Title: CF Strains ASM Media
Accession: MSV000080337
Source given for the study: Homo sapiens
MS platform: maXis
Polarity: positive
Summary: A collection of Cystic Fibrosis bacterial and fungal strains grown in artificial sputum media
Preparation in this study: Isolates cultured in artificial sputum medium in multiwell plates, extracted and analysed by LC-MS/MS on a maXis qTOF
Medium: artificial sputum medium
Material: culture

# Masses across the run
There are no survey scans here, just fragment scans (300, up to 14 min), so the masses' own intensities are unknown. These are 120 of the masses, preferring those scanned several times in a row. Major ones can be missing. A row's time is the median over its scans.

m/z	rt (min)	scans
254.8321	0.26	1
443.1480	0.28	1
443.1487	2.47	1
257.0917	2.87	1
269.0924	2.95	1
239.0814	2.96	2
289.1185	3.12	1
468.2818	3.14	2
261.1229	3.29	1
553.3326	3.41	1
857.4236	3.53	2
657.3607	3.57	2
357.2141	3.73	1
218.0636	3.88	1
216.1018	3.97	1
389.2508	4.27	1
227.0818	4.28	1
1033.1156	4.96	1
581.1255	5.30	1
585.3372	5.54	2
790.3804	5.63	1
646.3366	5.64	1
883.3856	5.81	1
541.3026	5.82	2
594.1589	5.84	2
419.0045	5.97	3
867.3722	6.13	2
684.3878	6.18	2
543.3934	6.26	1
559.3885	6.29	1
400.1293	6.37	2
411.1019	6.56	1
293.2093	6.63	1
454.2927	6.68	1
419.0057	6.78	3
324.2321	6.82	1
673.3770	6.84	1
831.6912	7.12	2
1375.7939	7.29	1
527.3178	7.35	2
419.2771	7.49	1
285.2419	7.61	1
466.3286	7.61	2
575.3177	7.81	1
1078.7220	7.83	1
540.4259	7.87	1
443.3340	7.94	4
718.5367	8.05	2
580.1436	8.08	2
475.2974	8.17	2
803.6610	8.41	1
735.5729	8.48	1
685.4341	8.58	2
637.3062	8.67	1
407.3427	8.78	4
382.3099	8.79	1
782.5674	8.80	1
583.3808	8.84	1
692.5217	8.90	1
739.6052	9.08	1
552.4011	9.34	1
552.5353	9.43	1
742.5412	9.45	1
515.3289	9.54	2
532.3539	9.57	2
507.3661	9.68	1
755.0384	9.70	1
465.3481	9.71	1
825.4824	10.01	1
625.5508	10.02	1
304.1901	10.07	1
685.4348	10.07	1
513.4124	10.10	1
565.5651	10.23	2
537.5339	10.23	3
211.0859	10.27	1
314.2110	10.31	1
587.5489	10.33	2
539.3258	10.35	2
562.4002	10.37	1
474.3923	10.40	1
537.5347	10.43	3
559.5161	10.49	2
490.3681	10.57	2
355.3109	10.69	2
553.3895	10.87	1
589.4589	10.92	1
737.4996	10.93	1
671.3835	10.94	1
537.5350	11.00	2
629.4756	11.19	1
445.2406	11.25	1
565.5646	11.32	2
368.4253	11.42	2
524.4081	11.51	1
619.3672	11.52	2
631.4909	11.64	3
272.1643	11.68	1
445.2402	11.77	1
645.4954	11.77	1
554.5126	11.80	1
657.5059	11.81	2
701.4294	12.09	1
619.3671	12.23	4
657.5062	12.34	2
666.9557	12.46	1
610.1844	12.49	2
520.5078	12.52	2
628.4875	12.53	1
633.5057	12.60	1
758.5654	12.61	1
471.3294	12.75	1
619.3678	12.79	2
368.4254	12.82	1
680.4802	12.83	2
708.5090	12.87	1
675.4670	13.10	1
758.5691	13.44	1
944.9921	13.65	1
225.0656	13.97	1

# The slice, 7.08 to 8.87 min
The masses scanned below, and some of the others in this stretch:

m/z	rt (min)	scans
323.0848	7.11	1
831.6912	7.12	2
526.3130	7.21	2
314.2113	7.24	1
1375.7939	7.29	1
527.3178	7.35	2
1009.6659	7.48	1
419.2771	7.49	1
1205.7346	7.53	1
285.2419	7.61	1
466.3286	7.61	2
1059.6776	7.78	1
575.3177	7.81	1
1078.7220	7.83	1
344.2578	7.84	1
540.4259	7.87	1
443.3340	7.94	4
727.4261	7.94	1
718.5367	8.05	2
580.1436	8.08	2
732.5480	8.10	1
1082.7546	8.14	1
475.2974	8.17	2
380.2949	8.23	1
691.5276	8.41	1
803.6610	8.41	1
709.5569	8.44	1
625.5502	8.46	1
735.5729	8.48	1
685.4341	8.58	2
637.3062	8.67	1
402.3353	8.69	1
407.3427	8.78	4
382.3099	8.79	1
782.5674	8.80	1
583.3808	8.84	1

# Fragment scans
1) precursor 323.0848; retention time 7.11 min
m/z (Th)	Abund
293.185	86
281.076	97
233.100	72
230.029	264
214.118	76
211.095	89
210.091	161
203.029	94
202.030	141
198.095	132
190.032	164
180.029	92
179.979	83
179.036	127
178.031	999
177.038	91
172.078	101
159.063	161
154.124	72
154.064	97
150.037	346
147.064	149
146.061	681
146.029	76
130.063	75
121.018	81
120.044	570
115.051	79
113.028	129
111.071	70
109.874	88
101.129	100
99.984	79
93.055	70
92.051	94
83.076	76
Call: Fragments with one fitting formula: 93.055 C3H9O3+.

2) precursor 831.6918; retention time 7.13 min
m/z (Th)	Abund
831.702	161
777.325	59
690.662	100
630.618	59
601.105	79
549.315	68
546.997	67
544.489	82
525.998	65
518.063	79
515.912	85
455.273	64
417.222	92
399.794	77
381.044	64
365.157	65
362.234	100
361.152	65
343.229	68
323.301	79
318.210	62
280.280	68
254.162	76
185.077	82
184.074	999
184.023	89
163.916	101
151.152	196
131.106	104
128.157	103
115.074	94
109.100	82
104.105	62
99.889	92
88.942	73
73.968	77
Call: Best ion formula, uncertain: C47H96N2O7P+. A better scan would help confirm this.
Peaks: m/z 109.100 C8H13+; m/z 115.074 C6H11O2+; m/z 131.106 C7H15O2+; m/z 184.074 C5H15NO4P+; m/z 362.234 C21H32NO4+; m/z 630.618 C42H80NO2+; m/z 831.702 C47H96N2O7P+ (precursor)

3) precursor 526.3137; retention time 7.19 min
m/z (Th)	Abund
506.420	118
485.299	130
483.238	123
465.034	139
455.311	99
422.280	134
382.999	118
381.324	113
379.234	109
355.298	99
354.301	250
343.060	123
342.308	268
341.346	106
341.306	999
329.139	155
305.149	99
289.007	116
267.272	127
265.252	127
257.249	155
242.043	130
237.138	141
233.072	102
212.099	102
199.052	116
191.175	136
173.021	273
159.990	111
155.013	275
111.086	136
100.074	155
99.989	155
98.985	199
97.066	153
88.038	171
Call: Tentatively the lipid LPS 18:0 (C24H48NO9P, [M+H]+).
Peaks: m/z 88.038 C3H6NO2+; m/z 98.985 H4O4P+; m/z 173.021 C3H10O6P+; m/z 199.052 C9H12O3P+; m/z 242.043 C6H13NO7P+; m/z 257.249 C16H33O2+; m/z 265.252 C18H33O+; m/z 305.149 C14H26O5P+; m/z 341.306 C21H41O3+; m/z 354.301 C21H40NO3+; m/z 455.311 C22H48O7P+ (loss of C2HNO2)

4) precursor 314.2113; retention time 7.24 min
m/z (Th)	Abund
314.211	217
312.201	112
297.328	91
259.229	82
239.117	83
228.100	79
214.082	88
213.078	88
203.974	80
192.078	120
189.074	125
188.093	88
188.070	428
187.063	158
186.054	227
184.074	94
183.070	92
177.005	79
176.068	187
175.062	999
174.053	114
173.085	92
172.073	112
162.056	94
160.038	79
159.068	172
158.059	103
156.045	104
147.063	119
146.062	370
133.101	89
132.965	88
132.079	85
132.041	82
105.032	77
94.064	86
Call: C20H28NO2+; most likely C20H27NO2 as [M+H]+. No structure assigned. Likely class: Quinolines and derivatives.
Peaks: m/z 94.064 C6H8N+; m/z 132.079 C9H10N+; m/z 133.101 C10H13+; m/z 156.045 C10H6NO+; m/z 158.059 C10H8NO+; m/z 160.038 C9H6NO2+; m/z 162.056 C9H8NO2+; m/z 186.054 C11H8NO2+; m/z 188.070 C11H10NO2+; m/z 228.100 C14H14NO2+ (loss of C6H14); m/z 314.211 C20H28NO2+ (precursor)
Possible structures for C20H27NO2 [M+H]+ (probability): 1-hydroxy-2-[(Z)-undec-4-enyl]quinolin-4-one, CCCCCCC=CCCCc1cc(=O)c2ccccc2n1O: 0.07; 1-methoxy-3-methyl-2-[(E)-non-2-enyl]quinolin-4-one, CCCCCCC=CCc1c(C)c(=O)c2ccccc2n1OC: 0.04; other: 0.89

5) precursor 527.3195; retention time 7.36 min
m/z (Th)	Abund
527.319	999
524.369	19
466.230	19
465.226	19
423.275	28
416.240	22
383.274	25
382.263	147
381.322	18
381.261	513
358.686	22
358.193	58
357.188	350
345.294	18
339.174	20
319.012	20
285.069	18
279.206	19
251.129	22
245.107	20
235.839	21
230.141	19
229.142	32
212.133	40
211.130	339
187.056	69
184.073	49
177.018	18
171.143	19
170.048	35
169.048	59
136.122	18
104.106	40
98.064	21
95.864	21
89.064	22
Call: Likely Rha-C10-C10, CCCCCCCC(CC(=O)O)OC(=O)CC(CCCCCCC)OC1OC(C)C(O)C(O)C1O or a close isomer (C26H48O9, [M+Na]+). Likely class: Fatty Acyls.
Peaks: m/z 211.130 C10H20NaO3+; m/z 251.129 C14H19O4+; m/z 381.261 C20H38NaO5+; m/z 527.319 C26H48NaO9+ (precursor)

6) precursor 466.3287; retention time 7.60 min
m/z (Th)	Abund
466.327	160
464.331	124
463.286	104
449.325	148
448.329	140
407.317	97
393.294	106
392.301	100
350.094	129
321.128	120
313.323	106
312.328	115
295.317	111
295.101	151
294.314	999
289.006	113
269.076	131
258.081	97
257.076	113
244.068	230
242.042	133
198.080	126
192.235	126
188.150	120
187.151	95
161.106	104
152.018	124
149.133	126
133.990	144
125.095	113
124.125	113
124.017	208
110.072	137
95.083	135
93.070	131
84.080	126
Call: Best ion formula, uncertain: C23H49NO6P+.

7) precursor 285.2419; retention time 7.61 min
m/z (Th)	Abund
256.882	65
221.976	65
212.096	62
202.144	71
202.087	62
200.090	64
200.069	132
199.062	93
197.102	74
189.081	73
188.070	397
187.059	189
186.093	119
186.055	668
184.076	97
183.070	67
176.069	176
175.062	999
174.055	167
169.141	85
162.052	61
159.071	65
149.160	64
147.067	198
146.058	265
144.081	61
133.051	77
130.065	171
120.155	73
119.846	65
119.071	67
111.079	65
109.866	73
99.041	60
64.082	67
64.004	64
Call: Fragments with one fitting formula: 119.071 C5H11O3+.

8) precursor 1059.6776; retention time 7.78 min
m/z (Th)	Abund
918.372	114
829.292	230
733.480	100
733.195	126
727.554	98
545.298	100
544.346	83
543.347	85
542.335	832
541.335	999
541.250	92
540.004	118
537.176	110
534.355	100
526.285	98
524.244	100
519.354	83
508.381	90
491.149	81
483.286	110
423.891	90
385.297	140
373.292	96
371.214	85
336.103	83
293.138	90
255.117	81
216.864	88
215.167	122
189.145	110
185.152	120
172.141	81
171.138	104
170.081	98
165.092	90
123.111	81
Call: Ion formula C54H100NaO18+; adduct and structure open. This ion alone may not settle the call. Much of the strong signal is not assigned to this ion.

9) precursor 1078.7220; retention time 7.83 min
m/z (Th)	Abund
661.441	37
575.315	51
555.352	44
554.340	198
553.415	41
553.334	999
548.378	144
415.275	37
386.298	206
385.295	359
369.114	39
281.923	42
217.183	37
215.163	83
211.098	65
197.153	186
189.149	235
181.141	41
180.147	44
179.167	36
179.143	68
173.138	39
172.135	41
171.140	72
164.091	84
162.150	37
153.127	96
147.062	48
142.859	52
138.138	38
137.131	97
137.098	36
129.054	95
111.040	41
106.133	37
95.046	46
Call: Ion formula C56H104NO18+; adduct and structure open. This ion alone may not settle the call. Much of the strong signal is not assigned to this ion.

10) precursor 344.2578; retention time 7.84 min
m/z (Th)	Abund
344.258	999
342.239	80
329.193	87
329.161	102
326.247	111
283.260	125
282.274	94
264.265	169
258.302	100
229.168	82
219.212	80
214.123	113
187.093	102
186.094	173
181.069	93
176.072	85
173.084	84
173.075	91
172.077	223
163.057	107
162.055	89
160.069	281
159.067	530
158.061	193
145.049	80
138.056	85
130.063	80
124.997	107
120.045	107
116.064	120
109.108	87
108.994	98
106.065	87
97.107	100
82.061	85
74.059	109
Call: Best ion formula, uncertain: C22H34NO2+.

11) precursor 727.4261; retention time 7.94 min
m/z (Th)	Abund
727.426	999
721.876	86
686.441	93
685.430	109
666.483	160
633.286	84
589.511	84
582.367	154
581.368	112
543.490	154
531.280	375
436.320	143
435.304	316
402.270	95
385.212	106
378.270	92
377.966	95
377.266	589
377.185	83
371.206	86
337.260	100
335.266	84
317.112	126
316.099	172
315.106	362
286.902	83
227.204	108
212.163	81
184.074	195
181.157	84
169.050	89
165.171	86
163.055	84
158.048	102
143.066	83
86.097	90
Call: Mass differences fit C6H10O4 to 581.368. Fragments with one fitting formula: 86.097 C5H12N+.

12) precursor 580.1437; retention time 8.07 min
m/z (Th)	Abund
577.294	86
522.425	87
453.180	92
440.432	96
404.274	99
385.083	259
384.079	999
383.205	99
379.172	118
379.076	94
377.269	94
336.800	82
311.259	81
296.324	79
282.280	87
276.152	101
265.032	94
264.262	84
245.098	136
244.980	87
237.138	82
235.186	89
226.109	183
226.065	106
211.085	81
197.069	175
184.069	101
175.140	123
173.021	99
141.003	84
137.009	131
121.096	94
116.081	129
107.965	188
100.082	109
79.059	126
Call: Fragments with one fitting formula: 121.096 C4H13N2O2+, 116.081 C4H10N3O+.

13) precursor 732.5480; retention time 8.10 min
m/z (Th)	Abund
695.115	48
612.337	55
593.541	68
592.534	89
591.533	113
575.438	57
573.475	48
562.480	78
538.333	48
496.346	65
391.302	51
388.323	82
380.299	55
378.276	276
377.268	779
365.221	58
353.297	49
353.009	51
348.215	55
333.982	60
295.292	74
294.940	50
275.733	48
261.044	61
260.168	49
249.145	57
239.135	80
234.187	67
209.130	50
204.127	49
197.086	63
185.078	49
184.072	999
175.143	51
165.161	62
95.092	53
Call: Ion formula C40H79NO8P+; adduct and structure open. Likely class: Glycerophospholipids. A better scan would help confirm this.
Peaks: m/z 184.072 C5H15NO4P+; m/z 209.130 C9H22O3P+; m/z 234.187 C15H24NO+; m/z 377.268 C23H37O4+; m/z 388.323 C25H42NO2+; m/z 391.302 C28H39O+; m/z 591.533 C38H71O4+

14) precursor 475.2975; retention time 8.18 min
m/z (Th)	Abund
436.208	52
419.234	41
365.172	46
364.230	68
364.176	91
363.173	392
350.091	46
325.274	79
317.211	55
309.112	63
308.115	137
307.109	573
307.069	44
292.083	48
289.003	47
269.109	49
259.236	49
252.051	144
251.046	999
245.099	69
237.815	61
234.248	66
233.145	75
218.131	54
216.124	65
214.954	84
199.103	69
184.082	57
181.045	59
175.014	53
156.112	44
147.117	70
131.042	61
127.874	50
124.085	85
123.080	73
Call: [M+H]+ of C28H43O4P; best candidate, uncertain: bis(2,4-ditert-butylphenyl) hydrogen phosphate, CC(C)(C)c1ccc(OP(=O)(O)Oc2ccc(C(C)(C)C)cc2C(C)(C)C)c(C(C)(C)C)c1. Likely class: Organic phosphoric acids and derivatives.
Peaks: m/z 123.080 C8H11O+; m/z 147.117 C11H15+; m/z 251.046 C12H12O4P+; m/z 307.109 C16H20O4P+; m/z 363.173 C20H28O4P+; m/z 419.234 C24H36O4P+ (loss of C4H8)
Possible structures for C28H43O4P [M+H]+ (probability): bis(2,4-ditert-butylphenyl) hydrogen phosphate, CC(C)(C)c1ccc(OP(=O)(O)Oc2ccc(C(C)(C)C)cc2C(C)(C)C)c(C(C)(C)C)c1: 0.63; other: 0.37

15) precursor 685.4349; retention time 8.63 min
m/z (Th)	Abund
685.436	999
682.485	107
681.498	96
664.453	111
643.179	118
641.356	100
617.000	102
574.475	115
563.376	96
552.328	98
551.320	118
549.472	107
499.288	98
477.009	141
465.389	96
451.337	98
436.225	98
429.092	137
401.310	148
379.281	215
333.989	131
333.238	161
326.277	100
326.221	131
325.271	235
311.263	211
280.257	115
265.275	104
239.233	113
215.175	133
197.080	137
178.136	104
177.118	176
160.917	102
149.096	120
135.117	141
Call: Ion formula C42H63NaO4P+; adduct and structure open. This ion alone may not settle the call.

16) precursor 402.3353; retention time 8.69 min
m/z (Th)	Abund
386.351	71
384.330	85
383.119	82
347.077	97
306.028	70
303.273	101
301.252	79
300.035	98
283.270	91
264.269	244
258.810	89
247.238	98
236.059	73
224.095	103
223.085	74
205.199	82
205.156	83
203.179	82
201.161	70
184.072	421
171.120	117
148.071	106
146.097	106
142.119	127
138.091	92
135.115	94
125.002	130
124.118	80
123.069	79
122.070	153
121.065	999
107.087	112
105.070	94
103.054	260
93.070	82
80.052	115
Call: Fragments with one fitting formula: 146.097 C10H12N+, 105.070 C8H9+, 103.054 C8H7+, 93.070 C7H9+.

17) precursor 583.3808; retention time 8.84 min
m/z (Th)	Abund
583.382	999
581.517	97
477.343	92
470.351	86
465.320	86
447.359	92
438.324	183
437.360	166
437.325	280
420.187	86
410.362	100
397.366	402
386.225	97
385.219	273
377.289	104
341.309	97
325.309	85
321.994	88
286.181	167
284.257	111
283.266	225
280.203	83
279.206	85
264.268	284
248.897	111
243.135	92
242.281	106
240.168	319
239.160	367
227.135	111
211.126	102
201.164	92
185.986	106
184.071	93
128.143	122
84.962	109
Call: Mass differences fit C6H10O4 to 437.325. Fragments with one fitting formula: 128.143 C8H18N+.

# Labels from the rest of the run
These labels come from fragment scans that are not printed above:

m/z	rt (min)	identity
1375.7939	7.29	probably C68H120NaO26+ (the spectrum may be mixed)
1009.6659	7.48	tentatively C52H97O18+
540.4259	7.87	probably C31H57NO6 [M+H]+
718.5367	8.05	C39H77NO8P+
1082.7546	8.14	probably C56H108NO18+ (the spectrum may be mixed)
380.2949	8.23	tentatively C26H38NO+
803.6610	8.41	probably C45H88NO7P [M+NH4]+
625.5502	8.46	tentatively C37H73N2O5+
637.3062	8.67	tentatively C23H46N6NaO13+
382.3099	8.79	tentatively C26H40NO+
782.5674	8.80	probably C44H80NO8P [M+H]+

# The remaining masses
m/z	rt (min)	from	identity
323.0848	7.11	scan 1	unassigned
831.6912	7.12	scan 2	tentatively C47H96N2O7P+
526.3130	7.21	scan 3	tentatively LPS 18:0, C24H48NO9P [M+H]+
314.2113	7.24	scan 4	probably C20H27NO2 [M+H]+
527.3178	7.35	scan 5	likely Rha-C10-C10 or an isomer, C26H48O9 [M+Na]+
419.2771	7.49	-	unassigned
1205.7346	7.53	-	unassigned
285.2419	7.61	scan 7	unassigned
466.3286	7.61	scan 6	tentatively C23H49NO6P+
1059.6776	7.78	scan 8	probably C54H100NaO18+ (the spectrum may be mixed)
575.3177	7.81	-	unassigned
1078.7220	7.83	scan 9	probably C56H104NO18+ (the spectrum may be mixed)
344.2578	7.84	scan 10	tentatively C22H34NO2+
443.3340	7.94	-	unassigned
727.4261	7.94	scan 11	unassigned
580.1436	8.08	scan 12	unassigned
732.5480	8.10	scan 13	probably C40H79NO8P+
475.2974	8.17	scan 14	tentatively bis(2,4-ditert-butylphenyl) hydrogen phosphate, C28H43O4P [M+H]+, usually a lab contaminant
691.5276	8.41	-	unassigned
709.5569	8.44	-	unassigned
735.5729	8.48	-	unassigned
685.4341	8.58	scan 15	probably C42H63NaO4P+
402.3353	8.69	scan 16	unassigned
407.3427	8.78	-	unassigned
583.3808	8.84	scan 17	unassigned